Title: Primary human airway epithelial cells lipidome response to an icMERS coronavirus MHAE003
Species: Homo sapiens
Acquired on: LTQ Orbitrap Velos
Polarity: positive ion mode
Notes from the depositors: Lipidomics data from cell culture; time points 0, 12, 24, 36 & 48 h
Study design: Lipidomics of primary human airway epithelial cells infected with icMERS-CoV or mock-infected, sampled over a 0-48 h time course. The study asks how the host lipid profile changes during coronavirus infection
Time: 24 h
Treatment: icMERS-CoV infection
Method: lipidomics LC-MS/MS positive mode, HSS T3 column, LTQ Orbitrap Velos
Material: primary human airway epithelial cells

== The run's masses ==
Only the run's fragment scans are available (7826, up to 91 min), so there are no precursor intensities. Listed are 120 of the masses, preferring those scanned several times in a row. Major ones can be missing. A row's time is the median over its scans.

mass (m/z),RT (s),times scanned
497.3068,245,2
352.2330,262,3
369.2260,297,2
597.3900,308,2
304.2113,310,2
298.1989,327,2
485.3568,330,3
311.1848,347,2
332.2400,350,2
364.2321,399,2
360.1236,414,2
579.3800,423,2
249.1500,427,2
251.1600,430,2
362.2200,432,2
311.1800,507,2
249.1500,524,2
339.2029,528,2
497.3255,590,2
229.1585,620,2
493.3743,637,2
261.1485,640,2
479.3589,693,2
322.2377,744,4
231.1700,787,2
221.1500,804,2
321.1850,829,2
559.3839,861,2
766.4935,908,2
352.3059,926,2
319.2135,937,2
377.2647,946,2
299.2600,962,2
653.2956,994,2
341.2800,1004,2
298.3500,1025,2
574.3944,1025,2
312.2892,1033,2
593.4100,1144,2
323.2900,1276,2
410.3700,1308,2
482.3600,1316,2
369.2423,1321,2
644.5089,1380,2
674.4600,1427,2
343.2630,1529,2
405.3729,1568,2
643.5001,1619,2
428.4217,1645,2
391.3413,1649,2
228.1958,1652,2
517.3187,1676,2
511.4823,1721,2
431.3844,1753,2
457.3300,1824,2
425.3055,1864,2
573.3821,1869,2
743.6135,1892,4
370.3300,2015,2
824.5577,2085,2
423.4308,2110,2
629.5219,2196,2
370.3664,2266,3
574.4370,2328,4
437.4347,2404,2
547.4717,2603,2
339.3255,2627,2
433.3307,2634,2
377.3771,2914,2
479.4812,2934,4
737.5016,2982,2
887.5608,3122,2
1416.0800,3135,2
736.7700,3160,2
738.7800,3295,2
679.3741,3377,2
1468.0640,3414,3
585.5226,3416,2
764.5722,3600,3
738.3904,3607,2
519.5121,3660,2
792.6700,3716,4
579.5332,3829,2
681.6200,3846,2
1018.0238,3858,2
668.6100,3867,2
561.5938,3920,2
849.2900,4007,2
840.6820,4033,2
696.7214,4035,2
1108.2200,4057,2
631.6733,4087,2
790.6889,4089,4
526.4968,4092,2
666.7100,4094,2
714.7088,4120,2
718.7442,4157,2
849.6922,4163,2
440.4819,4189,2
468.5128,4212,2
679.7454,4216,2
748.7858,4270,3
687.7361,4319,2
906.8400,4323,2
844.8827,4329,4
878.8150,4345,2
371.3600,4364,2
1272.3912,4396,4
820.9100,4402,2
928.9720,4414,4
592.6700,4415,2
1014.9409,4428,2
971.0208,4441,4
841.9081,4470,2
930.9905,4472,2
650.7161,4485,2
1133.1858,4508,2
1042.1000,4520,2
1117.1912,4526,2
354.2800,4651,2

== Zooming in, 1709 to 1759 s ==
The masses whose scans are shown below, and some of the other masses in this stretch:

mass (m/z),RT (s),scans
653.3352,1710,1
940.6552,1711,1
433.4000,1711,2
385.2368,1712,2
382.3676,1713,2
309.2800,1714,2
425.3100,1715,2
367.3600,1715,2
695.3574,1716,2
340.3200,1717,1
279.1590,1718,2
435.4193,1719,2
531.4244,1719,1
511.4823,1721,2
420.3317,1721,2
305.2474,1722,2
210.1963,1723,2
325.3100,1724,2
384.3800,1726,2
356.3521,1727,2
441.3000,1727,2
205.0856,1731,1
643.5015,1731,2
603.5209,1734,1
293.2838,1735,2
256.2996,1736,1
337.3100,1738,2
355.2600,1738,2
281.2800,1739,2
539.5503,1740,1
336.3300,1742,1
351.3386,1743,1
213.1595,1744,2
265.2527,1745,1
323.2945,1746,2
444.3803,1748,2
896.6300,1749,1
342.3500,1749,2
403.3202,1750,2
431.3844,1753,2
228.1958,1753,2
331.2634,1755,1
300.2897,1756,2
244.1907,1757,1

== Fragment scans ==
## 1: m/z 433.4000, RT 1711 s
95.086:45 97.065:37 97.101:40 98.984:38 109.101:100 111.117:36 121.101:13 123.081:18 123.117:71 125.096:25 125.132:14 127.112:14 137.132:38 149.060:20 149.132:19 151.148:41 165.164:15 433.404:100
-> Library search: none. Formula: undetermined. Low-mass fragments fit 165.164 C12H21+, 151.148 C11H19+, 149.132 C11H17+, 137.132 C10H17+, 125.132 C9H17+, 123.117 C9H15+, 121.101 C9H13+, 111.117 C8H15+, 109.101 C8H13+, 97.101 C7H13+, 95.086 C7H11+.

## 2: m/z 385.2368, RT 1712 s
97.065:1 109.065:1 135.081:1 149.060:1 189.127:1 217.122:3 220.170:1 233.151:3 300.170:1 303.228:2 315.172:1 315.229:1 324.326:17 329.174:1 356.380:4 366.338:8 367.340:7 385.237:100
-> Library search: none. Formula: undetermined. Low-mass fragments fit 135.081 C9H11O+.

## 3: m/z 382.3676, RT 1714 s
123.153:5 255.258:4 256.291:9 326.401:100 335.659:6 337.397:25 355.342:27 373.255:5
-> Ion formula C24H48NO2+; adduct and structure open. A better scan would help confirm this. Much of the strong signal is not assigned to this ion.

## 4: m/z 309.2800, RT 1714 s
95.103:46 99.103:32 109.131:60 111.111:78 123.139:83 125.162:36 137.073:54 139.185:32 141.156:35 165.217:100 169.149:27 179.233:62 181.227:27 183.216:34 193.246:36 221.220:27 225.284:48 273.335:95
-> Ion formula C20H37O2+; adduct and structure open. A better scan would help confirm this. Much of the strong signal is not assigned to this ion.

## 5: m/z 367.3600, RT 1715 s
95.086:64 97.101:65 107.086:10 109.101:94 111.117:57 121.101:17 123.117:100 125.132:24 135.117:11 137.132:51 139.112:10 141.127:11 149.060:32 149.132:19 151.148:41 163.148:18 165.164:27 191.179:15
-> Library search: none. Formula: undetermined. Low-mass fragments fit 165.164 C12H21+, 163.148 C12H19+, 151.148 C11H19+, 149.132 C11H17+, 139.112 C9H15O+, 137.132 C10H17+, 135.117 C10H15+, 125.132 C9H17+, 123.117 C9H15+, 121.101 C9H13+, 111.117 C8H15+, 109.101 C8H13+, 107.086 C8H11+, 97.101 C7H13+, 95.086 C7H11+.

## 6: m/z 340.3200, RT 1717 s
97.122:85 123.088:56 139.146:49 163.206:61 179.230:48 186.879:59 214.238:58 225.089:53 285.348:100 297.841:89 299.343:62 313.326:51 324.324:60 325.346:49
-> Tentative composition C21H42NO2+. A better scan would help confirm this. Much of the strong signal is not assigned to this ion.

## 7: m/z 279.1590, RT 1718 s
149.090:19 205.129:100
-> Ion formula C16H23O4+; adduct and structure open. A better scan would help confirm this. Much of the strong signal is not assigned to this ion.

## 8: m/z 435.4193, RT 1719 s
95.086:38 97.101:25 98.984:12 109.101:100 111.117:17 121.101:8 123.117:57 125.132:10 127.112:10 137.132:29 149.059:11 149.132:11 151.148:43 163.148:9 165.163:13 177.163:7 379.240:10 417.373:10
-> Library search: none. Formula candidates: C29H55O2+, score 0.58. Under C29H55O2+: fragments: 177.163 C13H21+, 165.163 C12H21+, 163.148 C12H19+, 151.148 C11H19+, 149.132 C11H17+, 137.132 C10H17+, 127.112 C8H15O+, 125.132 C9H17+, 123.117 C9H15+, 121.101 C9H13+, 111.117 C8H15+, 109.101 C8H13+, 97.101 C7H13+, 95.086 C7H11+.

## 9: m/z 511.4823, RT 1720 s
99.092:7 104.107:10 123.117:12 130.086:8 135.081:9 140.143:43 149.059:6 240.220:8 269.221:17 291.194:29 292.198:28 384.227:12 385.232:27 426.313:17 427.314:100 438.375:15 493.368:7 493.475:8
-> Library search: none. Formula: undetermined. Low-mass fragments fit 140.143 C9H18N+, 135.081 C9H11O+, 123.117 C9H15+, 104.107 C5H14NO+, 99.092 C5H11N2+.

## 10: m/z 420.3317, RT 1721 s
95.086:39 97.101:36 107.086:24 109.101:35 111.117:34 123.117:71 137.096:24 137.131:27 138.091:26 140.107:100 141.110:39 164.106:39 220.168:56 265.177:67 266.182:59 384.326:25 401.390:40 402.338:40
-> Tentative composition C22H46NO6+. A better scan would help confirm this. Confidence 0.77.
Structure candidates for C22H42O6 [M+NH4]+, most likely first:
  Span 40, CCCCCCCCCCCCCCCC(=O)OCC(O)C1OCC(O)C1O, p=0.22
  other, p=0.78
Fragment ions:
  220.168 C14H22NO+
  164.106 C10H14NO+
  140.107 C8H14NO+
  138.091 C8H12NO+
  137.096 C9H13O+
  123.117 C9H15+
  111.117 C8H15+
  109.101 C8H13+
  107.086 C8H11+
  97.101 C7H13+
  95.086 C7H11+

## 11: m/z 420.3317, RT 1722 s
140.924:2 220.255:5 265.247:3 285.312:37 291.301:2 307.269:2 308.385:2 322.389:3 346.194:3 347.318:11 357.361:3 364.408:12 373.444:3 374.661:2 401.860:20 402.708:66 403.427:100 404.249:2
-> Tentative composition C22H46NO6+. A better scan would help confirm this.

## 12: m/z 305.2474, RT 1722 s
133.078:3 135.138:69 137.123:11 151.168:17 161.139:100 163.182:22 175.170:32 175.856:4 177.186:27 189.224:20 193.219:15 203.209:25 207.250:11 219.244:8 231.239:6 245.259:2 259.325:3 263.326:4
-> Ion formula C20H33O2+; adduct and structure open. A better scan would help confirm this. Much of the strong signal is not assigned to this ion.

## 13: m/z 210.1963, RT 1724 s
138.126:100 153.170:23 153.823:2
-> Ion formula C12H24N3+; adduct and structure open. A better scan would help confirm this.

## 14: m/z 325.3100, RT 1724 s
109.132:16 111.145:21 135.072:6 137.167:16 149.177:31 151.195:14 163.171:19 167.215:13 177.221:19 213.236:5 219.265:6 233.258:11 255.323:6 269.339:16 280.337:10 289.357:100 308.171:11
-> Ion formula C21H41O2+; adduct and structure open. A better scan would help confirm this. Much of the strong signal is not assigned to this ion.

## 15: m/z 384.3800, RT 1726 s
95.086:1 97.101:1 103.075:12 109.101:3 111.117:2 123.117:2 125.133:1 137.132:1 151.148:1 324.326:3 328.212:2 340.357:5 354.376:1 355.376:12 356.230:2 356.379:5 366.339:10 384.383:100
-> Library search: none. Formula: undetermined. Low-mass fragments fit 151.148 C11H19+, 137.132 C10H17+, 125.133 C9H17+, 123.117 C9H15+, 111.117 C8H15+, 109.101 C8H13+, 97.101 C7H13+, 95.086 C7H11+.

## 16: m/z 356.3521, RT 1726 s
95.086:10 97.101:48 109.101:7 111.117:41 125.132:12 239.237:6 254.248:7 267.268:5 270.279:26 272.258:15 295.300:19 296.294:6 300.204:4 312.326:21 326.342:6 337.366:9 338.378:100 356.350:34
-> Tentative composition C22H46NO2+. A better scan would help confirm this. Confidence 0.79.
Fragment ions:
  356.350 precursor
  326.342 C21H44NO+ (loss of CH2O)
  312.326 C20H42NO+ (loss of C2H4O)
  296.294 C19H38NO+ (loss of C3H8O)
  295.300 C20H39O+ (loss of C2H7NO)
  272.258 C16H34NO2+ (loss of C6H12)
  270.279 C17H36NO+ (loss of C5H10O)
  267.268 C18H35O+ (loss of C4H11NO)
  254.248 C16H32NO+
  239.237 C16H31O+
  125.132 C9H17+
  111.117 C8H15+
  109.101 C8H13+
  97.101 C7H13+
  95.086 C7H11+

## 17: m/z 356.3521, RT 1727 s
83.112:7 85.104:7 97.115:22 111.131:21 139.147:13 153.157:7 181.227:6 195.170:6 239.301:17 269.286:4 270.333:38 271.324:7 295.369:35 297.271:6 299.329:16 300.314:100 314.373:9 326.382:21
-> Tentative composition C22H46NO2+. Much of the strong signal is not assigned to this ion.

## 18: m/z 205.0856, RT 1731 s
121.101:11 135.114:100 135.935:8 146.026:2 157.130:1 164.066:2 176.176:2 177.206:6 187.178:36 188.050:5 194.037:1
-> Tentative composition C12H13O3+. A better scan would help confirm this. Much of the strong signal is not assigned to this ion.

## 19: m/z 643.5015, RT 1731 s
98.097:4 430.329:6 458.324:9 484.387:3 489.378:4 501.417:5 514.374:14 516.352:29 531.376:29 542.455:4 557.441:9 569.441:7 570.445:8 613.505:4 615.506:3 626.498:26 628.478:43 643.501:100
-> Likely inorganic or metal-containing ion. A better scan would help confirm this. Confidence 0.77.

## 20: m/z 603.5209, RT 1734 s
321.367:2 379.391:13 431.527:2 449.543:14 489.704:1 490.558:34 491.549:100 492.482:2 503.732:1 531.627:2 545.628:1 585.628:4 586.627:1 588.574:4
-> Likely inorganic or metal-containing ion. A better scan would help confirm this. Confidence 0.78.

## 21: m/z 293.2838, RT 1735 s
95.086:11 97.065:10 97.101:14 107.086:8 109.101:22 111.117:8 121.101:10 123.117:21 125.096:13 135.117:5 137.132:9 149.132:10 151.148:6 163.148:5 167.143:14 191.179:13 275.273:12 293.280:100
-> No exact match. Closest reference: Lactobacillic acid, CCCCCCC1CC1CCCCCCCCCC(=O)O ([M+H-H2O]+ 279.2682), shifted by +14.0157 (+CH2). Ion formula C20H37O+. Most simply one more CH2 (methylated form or homolog), position undetermined. Treat the relationship as a lead only.
Fragment ions:
  275.273 C20H35+ (loss of H2O)
  191.179 C14H23+
  167.143 C11H19O+
  163.148 C12H19+
  151.148 C11H19+
  149.132 C11H17+
  137.132 C10H17+
  135.117 C10H15+
  125.096 C8H13O+
  123.117 C9H15+
  121.101 C9H13+
  111.117 C8H15+
  109.101 C8H13+
  107.086 C8H11+
  97.101 C7H13+
  97.065 C6H9O+
  95.086 C7H11+

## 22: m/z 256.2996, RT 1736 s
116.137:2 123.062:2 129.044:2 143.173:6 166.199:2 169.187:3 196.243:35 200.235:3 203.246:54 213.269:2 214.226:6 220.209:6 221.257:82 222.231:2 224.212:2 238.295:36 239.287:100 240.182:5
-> Tentative composition C17H38N+. Much of the strong signal is not assigned to this ion.

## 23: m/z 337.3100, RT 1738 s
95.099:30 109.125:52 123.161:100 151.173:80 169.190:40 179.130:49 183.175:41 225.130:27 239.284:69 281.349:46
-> Ion formula C22H41O2+; adduct and structure open. A better scan would help confirm this. Much of the strong signal is not assigned to this ion.

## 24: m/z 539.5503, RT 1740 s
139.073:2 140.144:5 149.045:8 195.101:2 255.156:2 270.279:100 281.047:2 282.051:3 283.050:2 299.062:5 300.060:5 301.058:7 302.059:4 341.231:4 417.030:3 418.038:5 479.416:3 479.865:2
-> Tentative composition C34H71N2O2+. Confidence 0.83.
Fragment ions:
  270.279 C17H36NO+
  140.144 C9H18N+

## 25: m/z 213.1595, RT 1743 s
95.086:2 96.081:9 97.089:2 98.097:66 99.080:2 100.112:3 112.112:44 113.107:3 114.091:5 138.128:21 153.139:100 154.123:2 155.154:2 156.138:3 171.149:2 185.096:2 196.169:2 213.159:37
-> Ion C11H21N2O2+, likely [M+H]+ of C11H20N2O2; structure open. Confidence 0.90.
Fragment ions:
  213.159 precursor
  153.139 C9H17N2+ (loss of C2H4O2)
  138.128 C9H16N+ (loss of C2H5NO2)
  114.091 C6H12NO+ (loss of C5H9NO)
  112.112 C7H14N+
  98.097 C6H12N+
  96.081 C6H10N+

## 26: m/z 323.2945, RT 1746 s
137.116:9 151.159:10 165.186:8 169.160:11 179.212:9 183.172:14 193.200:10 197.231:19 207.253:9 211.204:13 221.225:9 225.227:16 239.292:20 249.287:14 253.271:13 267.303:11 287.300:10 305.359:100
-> Ion formula C21H39O2+; adduct and structure open. A better scan would help confirm this. Much of the strong signal is not assigned to this ion.

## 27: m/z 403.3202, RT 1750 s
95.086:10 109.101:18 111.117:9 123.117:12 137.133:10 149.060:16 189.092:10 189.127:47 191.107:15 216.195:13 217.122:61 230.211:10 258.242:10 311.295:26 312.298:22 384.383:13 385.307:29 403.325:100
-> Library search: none. Formula: undetermined. Low-mass fragments fit 137.133 C10H17+, 123.117 C9H15+, 111.117 C8H15+, 109.101 C8H13+, 95.086 C7H11+.

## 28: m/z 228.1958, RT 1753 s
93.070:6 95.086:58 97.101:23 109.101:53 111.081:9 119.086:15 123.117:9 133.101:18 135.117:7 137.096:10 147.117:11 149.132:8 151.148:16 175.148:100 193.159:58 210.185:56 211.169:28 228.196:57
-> Ion formula C13H26NO2+; adduct and structure open. Confidence 1.00.
Fragment ions:
  228.196 precursor
  211.169 C13H23O2+ (loss of NH3)
  210.185 C13H24NO+ (loss of H2O)
  193.159 C13H21O+ (loss of H2O + NH3)
  175.148 C13H19+ (loss of 2 H2O + NH3)
  151.148 C11H19+ (loss of C2H7NO2)
  149.132 C11H17+
  147.117 C11H15+
  135.117 C10H15+
  133.101 C10H13+
  123.117 C9H15+
  119.086 C9H11+
  111.081 C7H11O+
  109.101 C8H13+
  97.101 C7H13+
  95.086 C7H11+
  93.070 C7H9+

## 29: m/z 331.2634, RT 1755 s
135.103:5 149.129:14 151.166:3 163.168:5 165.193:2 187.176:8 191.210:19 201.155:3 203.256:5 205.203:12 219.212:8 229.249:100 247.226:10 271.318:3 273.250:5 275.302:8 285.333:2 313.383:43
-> Tentative composition C22H35O2+. A better scan would help confirm this. Much of the strong signal is not assigned to this ion.

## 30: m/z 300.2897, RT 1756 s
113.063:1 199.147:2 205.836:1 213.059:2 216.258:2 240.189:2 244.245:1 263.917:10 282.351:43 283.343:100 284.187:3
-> Ion formula C18H38NO2+; adduct and structure open. Much of the strong signal is not assigned to this ion.

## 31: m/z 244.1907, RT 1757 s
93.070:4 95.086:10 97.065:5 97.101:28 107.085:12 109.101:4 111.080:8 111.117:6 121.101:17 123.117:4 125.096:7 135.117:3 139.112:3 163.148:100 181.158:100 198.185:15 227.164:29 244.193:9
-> Ion formula C13H26NO3+; adduct and structure open. Confidence 1.00.
Fragment ions:
  244.193 precursor
  227.164 C13H23O3+ (loss of NH3)
  198.185 C12H24NO+ (loss of CH2O2)
  181.158 C12H21O+ (loss of CH5NO2)
  163.148 C12H19+
  125.096 C8H13O+
  121.101 C9H13+
  111.117 C8H15+
  111.080 C7H11O+
  107.085 C8H11+
  97.101 C7H13+
  97.065 C6H9O+
  95.086 C7H11+
  93.070 C7H9+

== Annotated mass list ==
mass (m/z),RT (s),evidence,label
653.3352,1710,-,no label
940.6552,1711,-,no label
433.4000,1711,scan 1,no label
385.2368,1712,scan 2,no label
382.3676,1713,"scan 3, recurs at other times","probably C24H48NO2+ (the spectrum may be mixed) (perhaps background, or a peak's tail)"
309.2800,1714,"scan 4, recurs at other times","probably C20H37O2+ (the spectrum may be mixed) (perhaps background, or a peak's tail)"
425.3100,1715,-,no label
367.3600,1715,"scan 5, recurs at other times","no label (perhaps background, or a peak's tail)"
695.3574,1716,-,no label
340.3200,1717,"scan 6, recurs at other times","tentatively C21H42NO2+ (the spectrum may be mixed) (perhaps background, or a peak's tail)"
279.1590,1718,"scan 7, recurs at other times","probably C16H23O4+ (the spectrum may be mixed) (perhaps background, or a peak's tail)"
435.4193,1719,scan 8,no label
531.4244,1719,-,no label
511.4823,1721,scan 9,no label
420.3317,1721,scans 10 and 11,tentatively C22H46NO6+
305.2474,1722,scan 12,probably C20H33O2+ (the spectrum may be mixed)
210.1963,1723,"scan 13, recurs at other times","probably C12H24N3+ (perhaps background, or a peak's tail)"
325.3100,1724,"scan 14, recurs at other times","probably C21H41O2+ (the spectrum may be mixed) (perhaps background, or a peak's tail)"
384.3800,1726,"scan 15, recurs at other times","no label (perhaps background, or a peak's tail)"
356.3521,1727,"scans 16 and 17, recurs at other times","tentatively C22H46NO2+ (perhaps background, or a peak's tail)"
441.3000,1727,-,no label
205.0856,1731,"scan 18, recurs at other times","tentatively C12H13O3+ (the spectrum may be mixed) (perhaps background, or a peak's tail)"
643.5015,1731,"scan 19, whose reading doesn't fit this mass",no label
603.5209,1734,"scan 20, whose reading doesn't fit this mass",no label
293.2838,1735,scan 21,C20H37O+
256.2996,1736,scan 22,tentatively C17H38N+ (the spectrum may be mixed)
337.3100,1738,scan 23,probably C22H41O2+ (the spectrum may be mixed)
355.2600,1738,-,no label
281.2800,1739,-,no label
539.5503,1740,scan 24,tentatively C34H71N2O2+
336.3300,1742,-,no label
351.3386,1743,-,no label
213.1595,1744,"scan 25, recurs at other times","probably C11H20N2O2 [M+H]+ (perhaps background, or a peak's tail)"
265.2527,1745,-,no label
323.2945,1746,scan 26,probably C21H39O2+ (the spectrum may be mixed)
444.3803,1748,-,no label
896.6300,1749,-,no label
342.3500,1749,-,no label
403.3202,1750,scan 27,no label
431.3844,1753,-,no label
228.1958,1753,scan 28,C13H26NO2+
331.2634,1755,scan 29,tentatively C22H35O2+ (the spectrum may be mixed)
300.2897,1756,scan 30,probably C18H38NO2+ (the spectrum may be mixed)
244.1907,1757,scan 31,C13H26NO3+